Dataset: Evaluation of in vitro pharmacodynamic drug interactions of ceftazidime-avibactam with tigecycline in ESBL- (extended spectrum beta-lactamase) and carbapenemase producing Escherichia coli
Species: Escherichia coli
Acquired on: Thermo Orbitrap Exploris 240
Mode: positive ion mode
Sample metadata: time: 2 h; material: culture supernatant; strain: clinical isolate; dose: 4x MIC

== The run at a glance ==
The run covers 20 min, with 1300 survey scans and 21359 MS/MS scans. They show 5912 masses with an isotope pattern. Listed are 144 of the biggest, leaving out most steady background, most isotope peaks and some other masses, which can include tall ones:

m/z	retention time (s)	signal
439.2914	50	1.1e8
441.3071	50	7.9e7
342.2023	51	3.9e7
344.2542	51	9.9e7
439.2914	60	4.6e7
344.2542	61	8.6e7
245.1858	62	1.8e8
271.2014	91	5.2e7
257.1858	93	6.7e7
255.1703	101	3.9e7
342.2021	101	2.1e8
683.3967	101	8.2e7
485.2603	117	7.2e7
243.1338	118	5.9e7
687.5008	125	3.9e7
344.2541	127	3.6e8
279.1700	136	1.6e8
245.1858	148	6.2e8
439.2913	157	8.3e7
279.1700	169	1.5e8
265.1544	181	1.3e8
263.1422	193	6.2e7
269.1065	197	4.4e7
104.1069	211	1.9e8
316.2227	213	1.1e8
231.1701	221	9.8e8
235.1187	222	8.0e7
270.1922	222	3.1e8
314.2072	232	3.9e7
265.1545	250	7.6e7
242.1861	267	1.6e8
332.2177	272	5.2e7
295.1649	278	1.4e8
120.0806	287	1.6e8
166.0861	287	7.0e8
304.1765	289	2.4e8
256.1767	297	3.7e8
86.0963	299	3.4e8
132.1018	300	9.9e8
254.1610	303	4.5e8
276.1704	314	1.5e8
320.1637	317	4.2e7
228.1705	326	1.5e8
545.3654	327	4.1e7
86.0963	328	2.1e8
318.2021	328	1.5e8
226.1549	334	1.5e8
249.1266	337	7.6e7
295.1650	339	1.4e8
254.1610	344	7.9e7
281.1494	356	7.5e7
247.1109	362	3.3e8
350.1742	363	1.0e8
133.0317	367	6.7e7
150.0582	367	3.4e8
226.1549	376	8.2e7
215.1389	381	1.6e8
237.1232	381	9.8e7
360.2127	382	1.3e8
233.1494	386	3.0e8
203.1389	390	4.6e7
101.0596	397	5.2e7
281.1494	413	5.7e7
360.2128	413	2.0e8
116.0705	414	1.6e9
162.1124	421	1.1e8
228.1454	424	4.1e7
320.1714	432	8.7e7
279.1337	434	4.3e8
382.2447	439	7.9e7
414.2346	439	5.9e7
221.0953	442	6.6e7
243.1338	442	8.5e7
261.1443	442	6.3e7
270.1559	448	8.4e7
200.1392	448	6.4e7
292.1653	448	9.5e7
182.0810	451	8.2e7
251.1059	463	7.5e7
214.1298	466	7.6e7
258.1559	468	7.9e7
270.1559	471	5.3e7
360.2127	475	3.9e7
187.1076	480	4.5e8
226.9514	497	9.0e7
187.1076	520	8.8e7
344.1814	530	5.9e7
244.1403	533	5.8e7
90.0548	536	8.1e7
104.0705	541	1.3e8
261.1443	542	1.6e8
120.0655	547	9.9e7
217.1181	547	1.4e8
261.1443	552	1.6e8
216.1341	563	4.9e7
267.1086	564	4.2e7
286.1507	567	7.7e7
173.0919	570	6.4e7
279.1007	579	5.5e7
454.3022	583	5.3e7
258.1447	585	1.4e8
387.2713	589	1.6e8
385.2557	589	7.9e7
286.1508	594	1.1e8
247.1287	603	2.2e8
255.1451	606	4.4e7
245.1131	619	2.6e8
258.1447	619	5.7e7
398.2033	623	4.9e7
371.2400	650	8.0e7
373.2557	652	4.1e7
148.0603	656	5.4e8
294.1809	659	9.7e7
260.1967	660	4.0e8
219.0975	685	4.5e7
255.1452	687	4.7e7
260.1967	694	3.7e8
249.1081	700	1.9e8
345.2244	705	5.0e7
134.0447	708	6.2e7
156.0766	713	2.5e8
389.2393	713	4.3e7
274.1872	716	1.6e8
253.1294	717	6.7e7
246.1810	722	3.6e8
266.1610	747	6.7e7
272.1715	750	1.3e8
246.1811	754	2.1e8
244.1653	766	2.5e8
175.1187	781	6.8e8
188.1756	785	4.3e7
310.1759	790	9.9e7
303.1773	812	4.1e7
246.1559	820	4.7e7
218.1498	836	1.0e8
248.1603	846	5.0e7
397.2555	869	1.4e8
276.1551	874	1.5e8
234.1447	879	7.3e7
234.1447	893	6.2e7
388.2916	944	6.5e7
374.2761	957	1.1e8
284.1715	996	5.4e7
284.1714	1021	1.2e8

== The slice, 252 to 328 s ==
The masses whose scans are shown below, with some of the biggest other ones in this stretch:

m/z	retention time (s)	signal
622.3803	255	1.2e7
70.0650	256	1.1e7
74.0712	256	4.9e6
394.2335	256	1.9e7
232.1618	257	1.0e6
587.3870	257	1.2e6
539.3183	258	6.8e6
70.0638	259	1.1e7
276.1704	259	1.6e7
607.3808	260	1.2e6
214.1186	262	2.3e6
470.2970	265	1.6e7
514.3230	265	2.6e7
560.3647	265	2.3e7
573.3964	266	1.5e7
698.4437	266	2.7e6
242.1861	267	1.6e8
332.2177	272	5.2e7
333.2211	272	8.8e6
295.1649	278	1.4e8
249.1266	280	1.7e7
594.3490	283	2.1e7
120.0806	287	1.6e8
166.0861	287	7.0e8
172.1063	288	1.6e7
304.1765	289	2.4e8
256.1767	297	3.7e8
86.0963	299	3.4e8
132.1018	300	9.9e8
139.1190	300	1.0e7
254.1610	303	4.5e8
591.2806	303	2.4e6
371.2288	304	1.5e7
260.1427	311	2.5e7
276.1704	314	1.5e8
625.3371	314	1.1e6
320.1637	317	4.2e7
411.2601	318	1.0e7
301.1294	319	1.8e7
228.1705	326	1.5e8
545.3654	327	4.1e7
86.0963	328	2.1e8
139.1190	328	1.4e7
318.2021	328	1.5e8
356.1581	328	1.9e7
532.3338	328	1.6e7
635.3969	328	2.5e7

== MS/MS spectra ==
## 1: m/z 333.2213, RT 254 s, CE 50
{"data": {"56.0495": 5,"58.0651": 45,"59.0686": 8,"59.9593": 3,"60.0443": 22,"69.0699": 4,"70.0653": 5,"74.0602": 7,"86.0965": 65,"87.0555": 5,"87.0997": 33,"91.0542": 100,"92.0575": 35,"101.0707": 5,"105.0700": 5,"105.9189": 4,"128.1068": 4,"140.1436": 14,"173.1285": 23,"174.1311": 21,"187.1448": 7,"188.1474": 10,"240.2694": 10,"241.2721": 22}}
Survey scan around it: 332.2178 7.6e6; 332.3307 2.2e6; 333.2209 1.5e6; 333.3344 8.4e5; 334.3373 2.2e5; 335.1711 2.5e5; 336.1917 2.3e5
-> C15H30N3O5+; most likely C15H29N3O5 as [M+H]+. No structure assigned. (p = 0.93) Likely class: Carboxylic acids and derivatives. The selected precursor is its M+1 isotope peak.

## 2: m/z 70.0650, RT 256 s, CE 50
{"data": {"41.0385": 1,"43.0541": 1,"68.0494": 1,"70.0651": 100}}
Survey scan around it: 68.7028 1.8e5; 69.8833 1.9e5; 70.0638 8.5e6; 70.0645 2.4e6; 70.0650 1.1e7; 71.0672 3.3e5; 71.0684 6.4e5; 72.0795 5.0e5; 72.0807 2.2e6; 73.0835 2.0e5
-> The ion is C4H8N+. Possibly formed in the source. (p = 0.99) The spectrum may be mixed.
Annotated peaks: 41.0385: C3H5+; 43.0541: C3H7+; 70.0651: C4H8N+ (precursor)

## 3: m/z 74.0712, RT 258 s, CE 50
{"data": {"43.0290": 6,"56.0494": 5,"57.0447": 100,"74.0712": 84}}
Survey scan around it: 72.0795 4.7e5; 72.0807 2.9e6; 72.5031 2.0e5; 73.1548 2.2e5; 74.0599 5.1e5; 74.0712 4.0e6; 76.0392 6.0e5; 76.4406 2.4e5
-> C2H8N3+; most likely C2H7N3 as [M+H]+. No structure assigned. (p = 0.99). Likely class: Organonitrogen compounds.
Annotated peaks: 57.0447: C2H5N2+; 74.0712: C2H8N3+ (precursor)

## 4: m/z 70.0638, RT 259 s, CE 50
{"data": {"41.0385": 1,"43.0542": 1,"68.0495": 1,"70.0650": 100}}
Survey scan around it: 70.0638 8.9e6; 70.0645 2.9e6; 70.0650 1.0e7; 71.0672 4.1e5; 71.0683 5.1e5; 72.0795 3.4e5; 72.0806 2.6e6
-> Best ion formula, uncertain: C4H8N+. (p = 0.88) The spectrum may be mixed.
Annotated peaks: 41.0385: C3H5+; 43.0542: C3H7+; 70.0650: C4H8N+ (precursor)

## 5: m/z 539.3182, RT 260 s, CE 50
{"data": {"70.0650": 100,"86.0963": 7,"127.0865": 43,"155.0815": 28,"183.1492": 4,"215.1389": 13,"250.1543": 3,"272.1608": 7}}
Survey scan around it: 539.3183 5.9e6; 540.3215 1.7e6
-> [M+H]+ of C25H42N6O7; a weak lead is CCC(C)C(NC(=O)C1CCCN1C(=O)CN)C(=O)NCC(=O)N1CCCC1C(=O)NC(C(=O)O)C(C)C or something close to it. (p = 0.52). Likely class: Polypeptides.
Annotated peaks: 70.0650: C4H8N+; 86.0963: C5H12N+; 127.0865: C6H11N2O+; 155.0815: C7H11N2O2+; 183.1492: C10H19N2O+; 215.1389: C10H19N2O3+; 272.1608: C12H22N3O4+
Chance of each structure for C25H42N6O7 [M+H]+: CCC(C)C(NC(=O)C1CCCN1C(=O)CN)C(=O)NCC(=O)N1CCCC1C(=O)NC(C(=O)O)C(C)C 24%; CC(C)CC(NC(=O)C1CCCN1C(=O)CN)C(=O)NCC(=O)N1CCCC1C(=O)NC(C(=O)O)C(C)C (in silico) 5%; not listed 71%

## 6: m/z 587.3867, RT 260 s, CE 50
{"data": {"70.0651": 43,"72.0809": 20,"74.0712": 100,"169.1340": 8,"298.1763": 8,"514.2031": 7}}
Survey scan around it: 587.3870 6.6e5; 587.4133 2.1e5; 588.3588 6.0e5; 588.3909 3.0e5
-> Low-mass fragments fit 74.0712 C2H8N3+, 72.0809 C4H10N+, 70.0651 C4H8N+. Commonly read as 70.0651 (proline immonium), though other structures fit.

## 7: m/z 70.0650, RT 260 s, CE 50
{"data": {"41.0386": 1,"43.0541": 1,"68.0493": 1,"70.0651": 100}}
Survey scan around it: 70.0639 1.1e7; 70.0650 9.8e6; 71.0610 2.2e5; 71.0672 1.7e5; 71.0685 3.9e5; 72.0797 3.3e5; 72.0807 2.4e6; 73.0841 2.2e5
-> The ion is C4H8N+. Possibly formed in the source. (p = 0.99).
Annotated peaks: 41.0386: C3H5+; 43.0541: C3H7+; 70.0651: C4H8N+ (precursor)

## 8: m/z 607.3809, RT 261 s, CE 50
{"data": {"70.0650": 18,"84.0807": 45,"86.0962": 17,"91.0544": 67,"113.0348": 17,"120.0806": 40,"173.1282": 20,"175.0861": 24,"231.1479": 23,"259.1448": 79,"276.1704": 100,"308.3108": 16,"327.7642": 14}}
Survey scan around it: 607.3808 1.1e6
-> Low-mass fragments fit 173.1282 C8H17N2O2+, 120.0806 C8H10N+, 113.0348 C4H5N2O2+, 91.0544 C7H7+, 86.0962 C5H12N+, 84.0807 C5H10N+, 70.0650 C4H8N+. Commonly read as 120.0806 (phenylalanine immonium), 91.0544 (benzyl or tropylium), 86.0962 (leucine or isoleucine immonium), though other structures fit.

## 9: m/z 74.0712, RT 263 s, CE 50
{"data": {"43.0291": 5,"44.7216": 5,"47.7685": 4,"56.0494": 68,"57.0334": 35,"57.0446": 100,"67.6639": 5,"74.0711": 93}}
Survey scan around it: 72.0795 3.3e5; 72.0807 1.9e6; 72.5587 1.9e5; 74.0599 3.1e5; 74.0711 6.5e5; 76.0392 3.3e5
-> Best ion formula, uncertain: C2H8N3+. The call may need more than this one scan.

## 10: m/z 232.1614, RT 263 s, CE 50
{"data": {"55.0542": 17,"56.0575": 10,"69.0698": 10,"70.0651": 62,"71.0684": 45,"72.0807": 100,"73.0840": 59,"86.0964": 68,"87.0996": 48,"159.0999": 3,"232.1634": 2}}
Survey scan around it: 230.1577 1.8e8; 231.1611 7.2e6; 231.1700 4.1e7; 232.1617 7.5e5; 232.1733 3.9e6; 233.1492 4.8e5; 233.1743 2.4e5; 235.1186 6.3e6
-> Not annotated. The spectrum may be mixed.

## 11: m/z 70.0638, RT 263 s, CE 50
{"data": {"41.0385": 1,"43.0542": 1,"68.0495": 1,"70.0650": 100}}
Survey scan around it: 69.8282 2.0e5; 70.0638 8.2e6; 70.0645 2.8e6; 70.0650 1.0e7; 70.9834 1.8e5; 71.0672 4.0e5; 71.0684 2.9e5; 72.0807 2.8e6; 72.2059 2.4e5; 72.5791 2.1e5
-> Best ion formula, uncertain: C4H8N+. (p = 0.88) The spectrum may be mixed.
Annotated peaks: 41.0385: C3H5+; 43.0542: C3H7+; 70.0650: C4H8N+ (precursor)

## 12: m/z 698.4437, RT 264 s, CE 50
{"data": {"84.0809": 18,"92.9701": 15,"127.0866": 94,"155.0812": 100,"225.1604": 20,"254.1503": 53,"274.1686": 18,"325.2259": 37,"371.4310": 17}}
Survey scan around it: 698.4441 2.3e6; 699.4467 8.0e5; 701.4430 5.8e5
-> Low-mass fragments fit 155.0812 C7H11N2O2+, 127.0866 C6H11N2O+, 84.0809 C5H10N+. Commonly read as 84.0809 (lysine or pipecolate immonium), though other structures fit.

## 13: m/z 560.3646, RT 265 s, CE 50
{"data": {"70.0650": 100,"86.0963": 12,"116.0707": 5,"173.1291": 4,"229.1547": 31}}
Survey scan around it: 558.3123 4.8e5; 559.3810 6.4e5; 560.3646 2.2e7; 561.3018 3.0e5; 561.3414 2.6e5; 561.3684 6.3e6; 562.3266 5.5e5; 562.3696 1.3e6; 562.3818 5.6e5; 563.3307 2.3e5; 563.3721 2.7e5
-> Low-mass fragments fit 116.0707 C5H10NO2+, 86.0963 C5H12N+, 70.0650 C4H8N+. Commonly read as 70.0650 (proline immonium), though other structures fit.

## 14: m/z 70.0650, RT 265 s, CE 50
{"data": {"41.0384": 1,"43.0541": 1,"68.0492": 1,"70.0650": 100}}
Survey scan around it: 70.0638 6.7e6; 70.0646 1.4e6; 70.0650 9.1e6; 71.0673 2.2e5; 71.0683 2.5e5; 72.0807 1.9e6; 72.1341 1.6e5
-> The ion is C4H8N+. Possibly formed in the source. (p = 0.99).
Annotated peaks: 41.0384: C3H5+; 43.0541: C3H7+; 70.0650: C4H8N+ (precursor)

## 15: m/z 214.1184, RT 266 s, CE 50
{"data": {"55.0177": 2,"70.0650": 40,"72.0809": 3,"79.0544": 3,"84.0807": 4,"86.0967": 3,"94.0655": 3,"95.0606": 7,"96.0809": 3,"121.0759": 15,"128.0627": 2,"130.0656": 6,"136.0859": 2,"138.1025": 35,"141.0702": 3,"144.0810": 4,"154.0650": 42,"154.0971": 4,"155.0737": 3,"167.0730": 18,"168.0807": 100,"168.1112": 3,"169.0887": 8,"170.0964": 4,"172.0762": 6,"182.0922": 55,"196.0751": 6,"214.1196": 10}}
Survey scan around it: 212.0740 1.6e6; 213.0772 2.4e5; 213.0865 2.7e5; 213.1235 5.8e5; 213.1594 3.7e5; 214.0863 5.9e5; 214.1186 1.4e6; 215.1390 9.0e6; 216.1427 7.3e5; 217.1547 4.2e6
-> C9H16N3O3+; most likely C9H15N3O3 as [M+H]+. No structure assigned. Much of the strong signal is not assigned to this ion.

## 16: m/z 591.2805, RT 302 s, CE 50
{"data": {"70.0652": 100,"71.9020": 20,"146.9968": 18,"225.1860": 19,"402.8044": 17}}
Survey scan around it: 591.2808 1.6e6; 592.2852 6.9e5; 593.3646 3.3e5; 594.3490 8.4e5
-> Low-mass fragments fit 70.0652 C4H8N+. Commonly read as 70.0652 (proline immonium), though other structures fit.

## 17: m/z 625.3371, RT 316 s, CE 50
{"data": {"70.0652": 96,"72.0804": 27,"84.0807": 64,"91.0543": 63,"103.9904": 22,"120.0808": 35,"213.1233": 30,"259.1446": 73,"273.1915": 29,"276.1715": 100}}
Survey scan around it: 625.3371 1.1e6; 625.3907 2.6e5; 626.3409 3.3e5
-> Low-mass fragments fit 120.0808 C8H10N+, 91.0543 C7H7+, 84.0807 C5H10N+, 72.0804 C4H10N+, 70.0652 C4H8N+. Commonly read as 120.0808 (phenylalanine immonium), 91.0543 (benzyl or tropylium), 84.0807 (lysine or pipecolate immonium), though other structures fit.

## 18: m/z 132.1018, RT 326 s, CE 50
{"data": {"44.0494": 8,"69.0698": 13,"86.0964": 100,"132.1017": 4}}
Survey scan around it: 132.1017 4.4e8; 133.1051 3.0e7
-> [M+H]+ of C6H13NO2; probably Leucine, CC(C)CC(N)C(=O)O or a near isomer. (p = 0.79). Likely class: Carboxylic acids and derivatives.
Annotated peaks: 44.0494: C2H6N+; 69.0698: C5H9+; 86.0964: C5H12N+; 132.1017: C6H14NO2+ (precursor)
Chance of each structure for C6H13NO2 [M+H]+: Leucine, CC(C)CC(N)C(=O)O 41%; not listed 59%

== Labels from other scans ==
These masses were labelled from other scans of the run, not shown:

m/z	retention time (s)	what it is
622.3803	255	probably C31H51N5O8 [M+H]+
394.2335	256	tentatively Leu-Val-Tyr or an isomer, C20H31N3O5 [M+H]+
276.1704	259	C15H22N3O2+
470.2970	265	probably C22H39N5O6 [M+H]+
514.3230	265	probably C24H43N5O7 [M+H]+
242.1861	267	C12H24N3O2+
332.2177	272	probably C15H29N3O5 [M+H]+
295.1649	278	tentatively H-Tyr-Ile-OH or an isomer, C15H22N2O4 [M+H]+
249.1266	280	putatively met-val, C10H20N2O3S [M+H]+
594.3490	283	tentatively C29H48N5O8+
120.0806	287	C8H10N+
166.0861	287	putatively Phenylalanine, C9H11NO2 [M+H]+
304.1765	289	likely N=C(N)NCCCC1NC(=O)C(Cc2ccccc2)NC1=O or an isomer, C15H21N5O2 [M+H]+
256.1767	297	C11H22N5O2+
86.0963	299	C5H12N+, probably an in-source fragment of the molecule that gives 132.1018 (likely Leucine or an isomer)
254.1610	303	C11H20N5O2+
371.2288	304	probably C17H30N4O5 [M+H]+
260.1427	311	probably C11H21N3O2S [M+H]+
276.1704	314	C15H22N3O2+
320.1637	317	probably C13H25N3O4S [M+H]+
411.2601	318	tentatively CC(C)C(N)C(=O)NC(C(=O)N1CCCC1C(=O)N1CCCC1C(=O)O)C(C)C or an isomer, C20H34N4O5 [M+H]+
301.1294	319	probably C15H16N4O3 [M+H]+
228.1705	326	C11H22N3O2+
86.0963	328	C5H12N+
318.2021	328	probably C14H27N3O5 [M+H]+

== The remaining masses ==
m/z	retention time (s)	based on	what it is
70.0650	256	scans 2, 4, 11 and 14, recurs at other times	C4H8N+ (the spectrum may be mixed) (perhaps background, or a peak's tail)
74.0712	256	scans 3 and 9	probably C2H7N3 [M+H]+
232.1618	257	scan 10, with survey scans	probably an isotope peak of 229.1544
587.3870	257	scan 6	no label
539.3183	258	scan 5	tentatively CCC(C)C(NC(=O)C1CCCN1C(=O)CN)C(=O)NCC(=O)N1CCCC1C(=O)NC(C(=O)O)C(C)C or an isomer, C25H42N6O7 [M+H]+
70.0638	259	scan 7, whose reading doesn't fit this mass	no label
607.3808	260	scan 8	no label
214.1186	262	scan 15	probably C9H15N3O3 [M+H]+ (the spectrum may be mixed)
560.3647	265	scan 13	no label
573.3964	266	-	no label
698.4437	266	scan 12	no label
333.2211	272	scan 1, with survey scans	probably an isotope peak of 332.2177
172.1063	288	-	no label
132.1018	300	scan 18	likely Leucine or an isomer, C6H13NO2 [M+H]+
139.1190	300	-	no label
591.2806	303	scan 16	no label
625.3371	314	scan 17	no label
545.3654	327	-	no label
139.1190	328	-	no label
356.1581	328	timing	probably [M+K]+ of the molecule that gives 318.2021 (C14H27N3O5)
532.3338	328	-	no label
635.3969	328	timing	probably [2M+H]+ of the molecule that gives 318.2021 (C14H27N3O5)

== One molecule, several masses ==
- At 300 s, 2 masses probably come from one molecule, likely Leucine or an isomer (C6H13NO2): 132.1018 [M+H]+ and 86.0963 fragment.
- At 328 s, 3 masses probably come from one molecule, C14H27N3O5: 318.2021 [M+H]+, 356.1581 [M+K]+ and 635.3969 [2M+H]+.